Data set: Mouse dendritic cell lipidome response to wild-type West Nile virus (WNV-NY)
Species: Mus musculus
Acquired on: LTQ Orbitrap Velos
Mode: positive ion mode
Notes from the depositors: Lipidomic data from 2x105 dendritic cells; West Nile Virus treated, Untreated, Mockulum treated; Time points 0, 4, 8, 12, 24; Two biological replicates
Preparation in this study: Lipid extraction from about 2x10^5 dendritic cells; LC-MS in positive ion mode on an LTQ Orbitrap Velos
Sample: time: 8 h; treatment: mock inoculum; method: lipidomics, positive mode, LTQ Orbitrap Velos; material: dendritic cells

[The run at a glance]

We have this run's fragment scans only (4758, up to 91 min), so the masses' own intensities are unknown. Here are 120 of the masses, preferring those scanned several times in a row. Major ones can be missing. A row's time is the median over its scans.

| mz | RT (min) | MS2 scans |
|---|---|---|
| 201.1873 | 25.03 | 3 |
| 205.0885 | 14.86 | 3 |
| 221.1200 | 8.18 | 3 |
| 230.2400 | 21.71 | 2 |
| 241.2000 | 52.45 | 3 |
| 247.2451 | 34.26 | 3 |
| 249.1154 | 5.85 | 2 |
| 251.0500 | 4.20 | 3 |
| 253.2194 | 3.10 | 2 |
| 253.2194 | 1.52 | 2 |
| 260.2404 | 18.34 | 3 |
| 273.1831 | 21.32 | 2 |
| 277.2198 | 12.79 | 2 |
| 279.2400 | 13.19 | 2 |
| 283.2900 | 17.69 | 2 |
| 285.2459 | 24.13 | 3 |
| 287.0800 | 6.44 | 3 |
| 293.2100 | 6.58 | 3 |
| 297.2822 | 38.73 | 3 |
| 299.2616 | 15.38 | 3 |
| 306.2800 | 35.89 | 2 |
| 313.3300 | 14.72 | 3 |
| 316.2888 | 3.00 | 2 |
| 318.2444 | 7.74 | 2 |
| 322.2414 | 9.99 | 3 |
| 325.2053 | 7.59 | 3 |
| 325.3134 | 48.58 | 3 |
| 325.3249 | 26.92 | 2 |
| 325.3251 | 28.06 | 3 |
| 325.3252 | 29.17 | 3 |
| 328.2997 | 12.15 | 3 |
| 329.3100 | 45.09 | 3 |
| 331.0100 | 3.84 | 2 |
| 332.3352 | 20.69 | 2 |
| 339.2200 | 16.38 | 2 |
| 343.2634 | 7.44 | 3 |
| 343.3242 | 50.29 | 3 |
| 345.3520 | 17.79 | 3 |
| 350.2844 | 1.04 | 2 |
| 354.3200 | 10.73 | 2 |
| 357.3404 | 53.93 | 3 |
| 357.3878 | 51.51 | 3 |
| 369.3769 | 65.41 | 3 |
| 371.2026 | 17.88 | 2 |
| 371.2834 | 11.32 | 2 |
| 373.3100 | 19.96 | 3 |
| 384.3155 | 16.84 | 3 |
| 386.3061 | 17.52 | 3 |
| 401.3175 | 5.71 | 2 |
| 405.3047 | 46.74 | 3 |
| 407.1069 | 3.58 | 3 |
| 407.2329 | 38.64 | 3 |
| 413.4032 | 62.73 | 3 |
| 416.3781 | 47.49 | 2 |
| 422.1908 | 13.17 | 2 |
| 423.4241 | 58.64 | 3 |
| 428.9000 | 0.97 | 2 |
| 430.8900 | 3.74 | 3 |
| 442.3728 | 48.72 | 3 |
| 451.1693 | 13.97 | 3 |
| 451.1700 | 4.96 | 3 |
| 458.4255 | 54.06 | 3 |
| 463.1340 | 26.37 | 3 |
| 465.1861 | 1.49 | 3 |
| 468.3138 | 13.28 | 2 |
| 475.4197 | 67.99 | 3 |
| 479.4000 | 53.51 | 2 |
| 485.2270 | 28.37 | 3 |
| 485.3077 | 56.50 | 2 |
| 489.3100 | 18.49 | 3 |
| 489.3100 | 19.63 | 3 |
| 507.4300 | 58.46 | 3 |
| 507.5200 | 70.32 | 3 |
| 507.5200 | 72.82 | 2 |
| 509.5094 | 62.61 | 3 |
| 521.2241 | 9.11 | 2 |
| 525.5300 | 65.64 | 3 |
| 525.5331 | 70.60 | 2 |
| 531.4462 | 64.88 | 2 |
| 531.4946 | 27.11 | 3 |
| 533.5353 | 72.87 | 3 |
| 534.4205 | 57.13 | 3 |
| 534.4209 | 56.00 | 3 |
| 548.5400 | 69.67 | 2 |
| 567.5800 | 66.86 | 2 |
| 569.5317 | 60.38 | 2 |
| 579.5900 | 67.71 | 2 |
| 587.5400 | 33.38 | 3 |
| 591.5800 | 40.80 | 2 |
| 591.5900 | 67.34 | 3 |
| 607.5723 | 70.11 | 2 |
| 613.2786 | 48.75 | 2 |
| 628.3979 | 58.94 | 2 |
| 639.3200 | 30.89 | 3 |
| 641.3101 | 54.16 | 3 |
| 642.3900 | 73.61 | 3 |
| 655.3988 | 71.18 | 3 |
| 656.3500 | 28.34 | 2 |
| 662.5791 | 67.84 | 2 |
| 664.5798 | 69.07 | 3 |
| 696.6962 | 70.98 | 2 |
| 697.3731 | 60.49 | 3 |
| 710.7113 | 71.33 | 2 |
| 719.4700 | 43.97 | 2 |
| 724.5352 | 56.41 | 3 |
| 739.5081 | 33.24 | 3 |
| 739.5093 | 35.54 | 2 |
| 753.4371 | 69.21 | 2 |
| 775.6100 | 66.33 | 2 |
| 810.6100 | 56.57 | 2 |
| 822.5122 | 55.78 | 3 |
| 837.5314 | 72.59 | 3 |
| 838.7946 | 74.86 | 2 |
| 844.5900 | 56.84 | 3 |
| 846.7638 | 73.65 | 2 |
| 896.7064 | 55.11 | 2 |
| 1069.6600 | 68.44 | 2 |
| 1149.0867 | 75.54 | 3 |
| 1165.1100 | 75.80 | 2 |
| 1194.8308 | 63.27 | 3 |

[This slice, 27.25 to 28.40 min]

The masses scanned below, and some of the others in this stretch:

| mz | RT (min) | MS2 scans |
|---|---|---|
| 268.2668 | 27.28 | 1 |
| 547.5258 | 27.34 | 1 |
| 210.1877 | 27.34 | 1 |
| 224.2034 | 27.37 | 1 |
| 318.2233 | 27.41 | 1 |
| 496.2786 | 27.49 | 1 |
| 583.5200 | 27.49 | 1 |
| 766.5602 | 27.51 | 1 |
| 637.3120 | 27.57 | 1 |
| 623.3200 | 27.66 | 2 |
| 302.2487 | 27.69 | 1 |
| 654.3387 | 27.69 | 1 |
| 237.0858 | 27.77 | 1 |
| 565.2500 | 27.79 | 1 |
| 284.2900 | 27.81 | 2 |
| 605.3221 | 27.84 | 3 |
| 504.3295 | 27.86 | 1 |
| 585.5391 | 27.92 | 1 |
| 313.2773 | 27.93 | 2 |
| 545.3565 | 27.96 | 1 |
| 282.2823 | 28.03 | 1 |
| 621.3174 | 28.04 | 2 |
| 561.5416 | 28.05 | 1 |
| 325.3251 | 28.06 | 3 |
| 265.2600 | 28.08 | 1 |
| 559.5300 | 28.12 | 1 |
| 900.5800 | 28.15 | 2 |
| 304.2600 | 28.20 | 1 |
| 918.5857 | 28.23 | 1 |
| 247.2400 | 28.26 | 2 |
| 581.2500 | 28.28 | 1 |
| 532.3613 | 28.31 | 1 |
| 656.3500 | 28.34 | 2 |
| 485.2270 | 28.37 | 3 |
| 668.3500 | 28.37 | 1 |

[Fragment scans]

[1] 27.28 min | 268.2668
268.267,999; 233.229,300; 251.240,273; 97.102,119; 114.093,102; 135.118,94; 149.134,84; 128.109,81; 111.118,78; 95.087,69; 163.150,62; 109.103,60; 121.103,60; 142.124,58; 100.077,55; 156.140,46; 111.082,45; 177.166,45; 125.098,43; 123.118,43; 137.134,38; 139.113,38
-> Likely the lipid FA 17:1 amide (C17H33NO, [M+H]+). (p = 0.81).
Peak assignments:
- 95.087 = C7H11+
- 97.102 = C7H13+
- 100.077 = C5H10NO+
- 109.103 = C8H13+
- 111.082 = C7H11O+
- 111.118 = C8H15+
- 114.093 = C6H12NO+
- 121.103 = C9H13+
- 123.118 = C9H15+
- 125.098 = C8H13O+
- 128.109 = C7H14NO+
- 135.118 = C10H15+
- 137.134 = C10H17+
- 139.113 = C9H15O+
- 142.124 = C8H16NO+
- 156.140 = C9H18NO+
- 233.229 = C17H29+ (H2O + NH3 lost)
- 251.240 = C17H31O+ (NH3 lost)
- 268.267 = precursor

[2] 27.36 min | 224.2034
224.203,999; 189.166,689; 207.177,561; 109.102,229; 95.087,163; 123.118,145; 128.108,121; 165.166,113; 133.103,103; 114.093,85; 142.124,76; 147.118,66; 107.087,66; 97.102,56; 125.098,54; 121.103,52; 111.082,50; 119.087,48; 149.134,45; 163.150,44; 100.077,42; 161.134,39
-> Tentatively the lipid FA 14:2 amide (C14H25NO, [M+H]+). (p = 0.75).
Peak assignments:
- 95.087 = C7H11+
- 97.102 = C7H13+
- 100.077 = C5H10NO+
- 107.087 = C8H11+
- 109.102 = C8H13+
- 111.082 = C7H11O+
- 114.093 = C6H12NO+
- 119.087 = C9H11+
- 121.103 = C9H13+
- 123.118 = C9H15+
- 125.098 = C8H13O+ (C6H13N lost)
- 128.108 = C7H14NO+ (C7H12 lost)
- 142.124 = C8H16NO+ (C6H10 lost)
- 147.118 = C11H15+
- 149.134 = C11H17+ (C3H9NO lost)
- 161.134 = C12H17+
- 163.150 = C12H19+ (C2H7NO lost)
- 165.166 = C12H21+ (C2H5NO lost)
- 189.166 = C14H21+ (H2O + NH3 lost)
- 207.177 = C14H23O+ (NH3 lost)
- 224.203 = precursor

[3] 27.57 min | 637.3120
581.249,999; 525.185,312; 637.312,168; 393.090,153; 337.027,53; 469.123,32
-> Candidate ion formulas, none certain: C29H49O15+ 0.43. Precursor loses C4H8 to 581.249.

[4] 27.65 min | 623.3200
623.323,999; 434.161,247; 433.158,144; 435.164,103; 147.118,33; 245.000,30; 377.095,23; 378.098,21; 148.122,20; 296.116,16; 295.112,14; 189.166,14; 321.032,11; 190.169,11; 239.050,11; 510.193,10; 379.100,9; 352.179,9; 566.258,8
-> Best ion formula, uncertain: C33H51O7P2+. The selected precursor is its M+2 isotope peak.

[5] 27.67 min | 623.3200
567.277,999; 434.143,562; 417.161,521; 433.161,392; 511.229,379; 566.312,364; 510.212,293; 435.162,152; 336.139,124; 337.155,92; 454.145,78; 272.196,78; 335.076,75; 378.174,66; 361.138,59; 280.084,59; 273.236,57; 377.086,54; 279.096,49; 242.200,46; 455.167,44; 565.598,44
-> Best ion formula, uncertain: C33H51O7P2+. The selected precursor is its M+2 isotope peak.

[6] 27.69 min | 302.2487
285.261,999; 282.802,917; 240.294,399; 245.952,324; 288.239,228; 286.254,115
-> The ion is C18H33NNaO+. Another ion of the same compound would help confirm this. Much of the strong signal is not assigned to this ion.

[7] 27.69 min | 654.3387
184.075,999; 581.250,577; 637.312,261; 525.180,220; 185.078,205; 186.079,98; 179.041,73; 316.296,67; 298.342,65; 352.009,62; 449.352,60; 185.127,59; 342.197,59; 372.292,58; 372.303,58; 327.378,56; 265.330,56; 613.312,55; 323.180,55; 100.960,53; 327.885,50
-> Best ion formula, uncertain: C33H54NO8P2+. (p = 0.62).
Peak assignments:
- 184.075 = C5H15NO4P+
- 372.292 = C24H38NO2+
- 581.250 = C29H43O8P2+ (C4H11N lost)
- 613.312 = C31H51O8P2+ (C2H3N lost)
- 637.312 = C33H51O8P2+ (NH3 lost)

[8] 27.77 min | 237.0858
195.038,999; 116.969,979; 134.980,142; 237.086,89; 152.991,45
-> Reads as calcium adduct ion (CaC8H21O3S+). (p = 0.93)

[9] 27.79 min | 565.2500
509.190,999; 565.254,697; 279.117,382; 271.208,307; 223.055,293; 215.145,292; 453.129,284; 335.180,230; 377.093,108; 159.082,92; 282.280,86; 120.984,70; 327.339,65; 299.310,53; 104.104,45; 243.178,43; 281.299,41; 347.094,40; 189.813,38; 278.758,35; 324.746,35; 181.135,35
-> Best ion formula, uncertain: C29H43O7P2+. (p = 0.58).
Peak assignments:
- 159.082 = C11H11O+
- 215.145 = C15H19O+
- 243.178 = C17H23O+
- 271.208 = C19H27O+
- 377.093 = C15H23O7P2+
- 453.129 = C21H27O7P2+
- 509.190 = C25H35O7P2+ (C4H8 lost)
- 565.254 = precursor

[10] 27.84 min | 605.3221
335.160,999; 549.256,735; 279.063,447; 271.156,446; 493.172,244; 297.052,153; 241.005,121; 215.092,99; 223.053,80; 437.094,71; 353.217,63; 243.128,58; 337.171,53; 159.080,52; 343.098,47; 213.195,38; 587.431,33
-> Likely Bis (2,4-di-tert-butylphenyl) pentaerythritol diphosphite, CC(C)(C)c1ccc(OP2OCC3(CO2)COP(Oc2ccc(C(C)(C)C)cc2C(C)(C)C)OC3)c(C(C)(C)C)c1 (C33H50O6P2, [M+H]+). This scan alone may not settle the call. (p = 0.73).
Candidates for C33H50O6P2 [M+H]+, with the chance of each:
- Bis (2,4-di-tert-butylphenyl) pentaerythritol diphosphite, CC(C)(C)c1ccc(OP2OCC3(CO2)COP(Oc2ccc(C(C)(C)C)cc2C(C)(C)C)OC3)c(C(C)(C)C)c1: 0.73
- none of these: 0.27
Peak assignments:
- 241.005 = C6H11O6P2+
- 549.256 = C29H43O6P2+ (C4H8 lost)

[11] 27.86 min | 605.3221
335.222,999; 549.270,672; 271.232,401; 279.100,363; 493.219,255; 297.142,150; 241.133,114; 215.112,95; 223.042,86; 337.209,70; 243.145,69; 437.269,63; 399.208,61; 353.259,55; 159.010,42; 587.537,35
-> The ion is C33H51O6P2+. This scan alone may not settle the call.

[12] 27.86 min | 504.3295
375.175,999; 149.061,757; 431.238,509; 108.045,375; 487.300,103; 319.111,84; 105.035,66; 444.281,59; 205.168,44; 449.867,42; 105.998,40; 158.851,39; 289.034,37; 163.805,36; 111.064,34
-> Candidate ion formulas, none certain: C29H47NO4P+ 0.64. Under C29H47NO4P+: fragments: 487.300 C29H44O4P+, 431.238 C25H36O4P+, 375.175 C21H28O4P+, 319.111 C17H20O4P+, 108.045 C6H6NO+, 105.035 C7H5O+.

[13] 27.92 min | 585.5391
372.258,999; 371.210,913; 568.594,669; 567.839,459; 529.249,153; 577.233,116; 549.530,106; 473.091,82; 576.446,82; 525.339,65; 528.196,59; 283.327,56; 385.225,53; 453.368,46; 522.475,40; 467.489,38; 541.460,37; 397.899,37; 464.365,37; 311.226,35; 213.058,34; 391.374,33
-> The ion is C36H70N2NaO2+. Another ion of the same compound would help confirm this. Much of the strong signal is not assigned to this ion.

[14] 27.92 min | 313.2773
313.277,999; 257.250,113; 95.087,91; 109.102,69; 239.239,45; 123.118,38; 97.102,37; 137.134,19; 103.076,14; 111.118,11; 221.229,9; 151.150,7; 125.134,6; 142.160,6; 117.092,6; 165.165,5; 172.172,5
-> Likely the lipid MG 16:0 (C19H38O4, [M+H-H2O]+). (p = 0.74).
Peak assignments:
- 95.087 = C7H11+
- 97.102 = C7H13+
- 103.076 = C5H11O2+
- 109.102 = C8H13+
- 111.118 = C8H15+
- 117.092 = C6H13O2+
- 123.118 = C9H15+
- 125.134 = C9H17+
- 137.134 = C10H17+
- 151.150 = C11H19+
- 165.165 = C12H21+
- 221.229 = C16H29+ (C3H8O3 lost)
- 239.239 = C16H31O+ (C3H6O2 lost)
- 257.250 = C16H33O2+ (C3H4O lost)
- 313.277 = precursor

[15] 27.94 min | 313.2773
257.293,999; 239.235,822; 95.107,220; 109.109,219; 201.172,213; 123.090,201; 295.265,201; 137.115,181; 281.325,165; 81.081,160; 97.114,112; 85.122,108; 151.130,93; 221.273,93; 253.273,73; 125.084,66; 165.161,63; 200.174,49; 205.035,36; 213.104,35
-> The ion is C19H37O3+. This scan alone may not settle the call. Much of the strong signal is not assigned to this ion.

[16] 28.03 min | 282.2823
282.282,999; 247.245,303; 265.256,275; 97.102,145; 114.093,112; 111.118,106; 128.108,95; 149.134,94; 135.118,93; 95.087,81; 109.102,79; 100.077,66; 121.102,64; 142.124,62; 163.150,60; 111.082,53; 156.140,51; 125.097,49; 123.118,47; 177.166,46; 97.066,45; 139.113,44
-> Tentatively the lipid FA 18:1 amide (C18H35NO, [M+H]+). (p = 0.53).
Peak assignments:
- 95.087 = C7H11+
- 97.066 = C6H9O+
- 97.102 = C7H13+
- 100.077 = C5H10NO+
- 109.102 = C8H13+
- 111.082 = C7H11O+
- 111.118 = C8H15+
- 114.093 = C6H12NO+
- 121.102 = C9H13+
- 123.118 = C9H15+
- 125.097 = C8H13O+
- 128.108 = C7H14NO+
- 135.118 = C10H15+
- 139.113 = C9H15O+
- 142.124 = C8H16NO+
- 149.134 = C11H17+
- 156.140 = C9H18NO+
- 247.245 = C18H31+ (H2O + NH3 lost)
- 265.256 = C18H33O+ (NH3 lost)
- 282.282 = precursor

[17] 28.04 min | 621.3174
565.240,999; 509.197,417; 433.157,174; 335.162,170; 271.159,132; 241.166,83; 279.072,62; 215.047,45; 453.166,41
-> The ion is C33H51O7P2+. This scan alone may not settle the call. Much of the strong signal is not assigned to this ion.

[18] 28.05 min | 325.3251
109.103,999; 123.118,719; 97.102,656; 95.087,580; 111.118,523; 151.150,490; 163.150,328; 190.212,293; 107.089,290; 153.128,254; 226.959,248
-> By mass alone: 151.150 C11H19+, 111.118 C8H15+, 109.103 C8H13+, 97.102 C7H13+.

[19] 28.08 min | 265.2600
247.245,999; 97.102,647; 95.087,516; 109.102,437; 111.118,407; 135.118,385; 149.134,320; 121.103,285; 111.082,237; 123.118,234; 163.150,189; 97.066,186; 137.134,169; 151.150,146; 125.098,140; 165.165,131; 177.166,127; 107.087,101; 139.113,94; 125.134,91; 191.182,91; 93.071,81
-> No confident match or formula.

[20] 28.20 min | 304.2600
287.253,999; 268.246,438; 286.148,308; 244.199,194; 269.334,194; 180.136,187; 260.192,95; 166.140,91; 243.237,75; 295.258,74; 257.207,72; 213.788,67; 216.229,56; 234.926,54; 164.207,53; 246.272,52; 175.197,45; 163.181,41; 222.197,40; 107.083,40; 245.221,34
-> Best ion formula, uncertain: C18H35NNaO+. Another ion of the same compound would help confirm this.

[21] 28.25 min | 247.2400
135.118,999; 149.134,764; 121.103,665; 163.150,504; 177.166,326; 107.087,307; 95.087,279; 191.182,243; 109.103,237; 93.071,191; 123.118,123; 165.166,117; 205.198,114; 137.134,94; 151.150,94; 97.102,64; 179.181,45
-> Candidate ion formulas, none certain: C13H31N2O2+ 0.12. By mass alone: 97.102 C7H13+.

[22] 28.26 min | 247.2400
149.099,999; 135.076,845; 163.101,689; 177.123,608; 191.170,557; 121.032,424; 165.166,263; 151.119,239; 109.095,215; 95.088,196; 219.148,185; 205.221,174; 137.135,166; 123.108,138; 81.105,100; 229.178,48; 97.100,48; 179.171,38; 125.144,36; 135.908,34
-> Unknown.

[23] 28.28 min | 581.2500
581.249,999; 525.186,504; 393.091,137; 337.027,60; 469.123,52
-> Candidate ion formulas, none certain: C25H41O15+ 0.39. Precursor loses C4H8 to 525.186.

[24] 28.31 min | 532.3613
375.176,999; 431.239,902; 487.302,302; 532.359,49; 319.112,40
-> Candidate ion formulas, none certain: C38H46NO+ 0.32. Precursor loses C2H7N to 487.302.

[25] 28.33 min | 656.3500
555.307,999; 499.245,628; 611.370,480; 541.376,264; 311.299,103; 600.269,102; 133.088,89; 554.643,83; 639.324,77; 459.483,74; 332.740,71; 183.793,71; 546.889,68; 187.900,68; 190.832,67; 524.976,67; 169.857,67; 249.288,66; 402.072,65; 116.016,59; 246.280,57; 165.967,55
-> Candidate ion formulas, none certain: C37H54NO5S2+ 0.08.

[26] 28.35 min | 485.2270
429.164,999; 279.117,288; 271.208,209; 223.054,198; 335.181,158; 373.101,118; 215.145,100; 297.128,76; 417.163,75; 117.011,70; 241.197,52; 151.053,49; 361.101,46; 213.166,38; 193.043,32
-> Candidate ion formulas, none certain: C32H34ClO2+ 0.08. Precursor loses C4H8 to 429.164.

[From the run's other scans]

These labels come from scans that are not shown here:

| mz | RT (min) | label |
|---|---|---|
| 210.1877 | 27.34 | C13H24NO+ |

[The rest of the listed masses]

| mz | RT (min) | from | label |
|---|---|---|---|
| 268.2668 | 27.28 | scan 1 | likely FA 17:1 amide, C17H33NO [M+H]+, usually a lab contaminant |
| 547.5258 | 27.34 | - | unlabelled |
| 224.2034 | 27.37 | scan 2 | tentatively FA 14:2 amide, C14H25NO [M+H]+ |
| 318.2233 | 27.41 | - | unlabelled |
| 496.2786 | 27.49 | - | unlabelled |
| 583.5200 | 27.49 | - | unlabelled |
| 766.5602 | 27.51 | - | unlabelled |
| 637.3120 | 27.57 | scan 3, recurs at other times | unlabelled (perhaps background, or a peak's tail) |
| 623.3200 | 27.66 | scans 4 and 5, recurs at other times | perhaps an isotope peak of C33H51O7P2+ (perhaps background, or a peak's tail) |
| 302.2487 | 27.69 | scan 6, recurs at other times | probably C18H33NNaO+ (the spectrum may be mixed) (perhaps background, or a peak's tail) |
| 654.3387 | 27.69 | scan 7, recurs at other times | tentatively C33H54NO8P2+ (perhaps background, or a peak's tail) |
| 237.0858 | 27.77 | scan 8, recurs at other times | probably a calcium adduct ion (perhaps background, or a peak's tail) |
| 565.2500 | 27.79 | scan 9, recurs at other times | tentatively C29H43O7P2+ (perhaps background, or a peak's tail) |
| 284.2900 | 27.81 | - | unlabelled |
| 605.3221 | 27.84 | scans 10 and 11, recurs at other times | likely Bis (2,4-di-tert-butylphenyl) pentaerythritol diphosphite, C33H50O6P2 [M+H]+, usually a lab contaminant (perhaps background, or a peak's tail) |
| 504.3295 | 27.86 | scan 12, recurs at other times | unlabelled (perhaps background, or a peak's tail) |
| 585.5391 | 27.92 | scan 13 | probably C36H70N2NaO2+ (the spectrum may be mixed) |
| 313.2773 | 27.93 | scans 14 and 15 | likely MG 16:0, C19H38O4 [M+H-H2O]+ |
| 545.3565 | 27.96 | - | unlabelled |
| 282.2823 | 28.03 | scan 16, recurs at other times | tentatively FA 18:1 amide, C18H35NO [M+H]+, usually a lab contaminant (perhaps background, or a peak's tail) |
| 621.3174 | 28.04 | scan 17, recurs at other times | probably C33H51O7P2+ (the spectrum may be mixed) (perhaps background, or a peak's tail) |
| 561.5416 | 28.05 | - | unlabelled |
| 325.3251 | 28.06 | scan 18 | unlabelled |
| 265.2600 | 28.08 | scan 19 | unlabelled |
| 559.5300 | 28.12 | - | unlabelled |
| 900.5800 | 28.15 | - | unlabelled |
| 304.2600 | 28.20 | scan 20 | tentatively C18H35NNaO+ |
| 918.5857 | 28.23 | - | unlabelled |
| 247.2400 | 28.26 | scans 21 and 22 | unlabelled |
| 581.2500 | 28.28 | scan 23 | unlabelled |
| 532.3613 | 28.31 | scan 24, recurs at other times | unlabelled (perhaps background, or a peak's tail) |
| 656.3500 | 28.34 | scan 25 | unlabelled |
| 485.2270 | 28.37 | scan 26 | unlabelled |
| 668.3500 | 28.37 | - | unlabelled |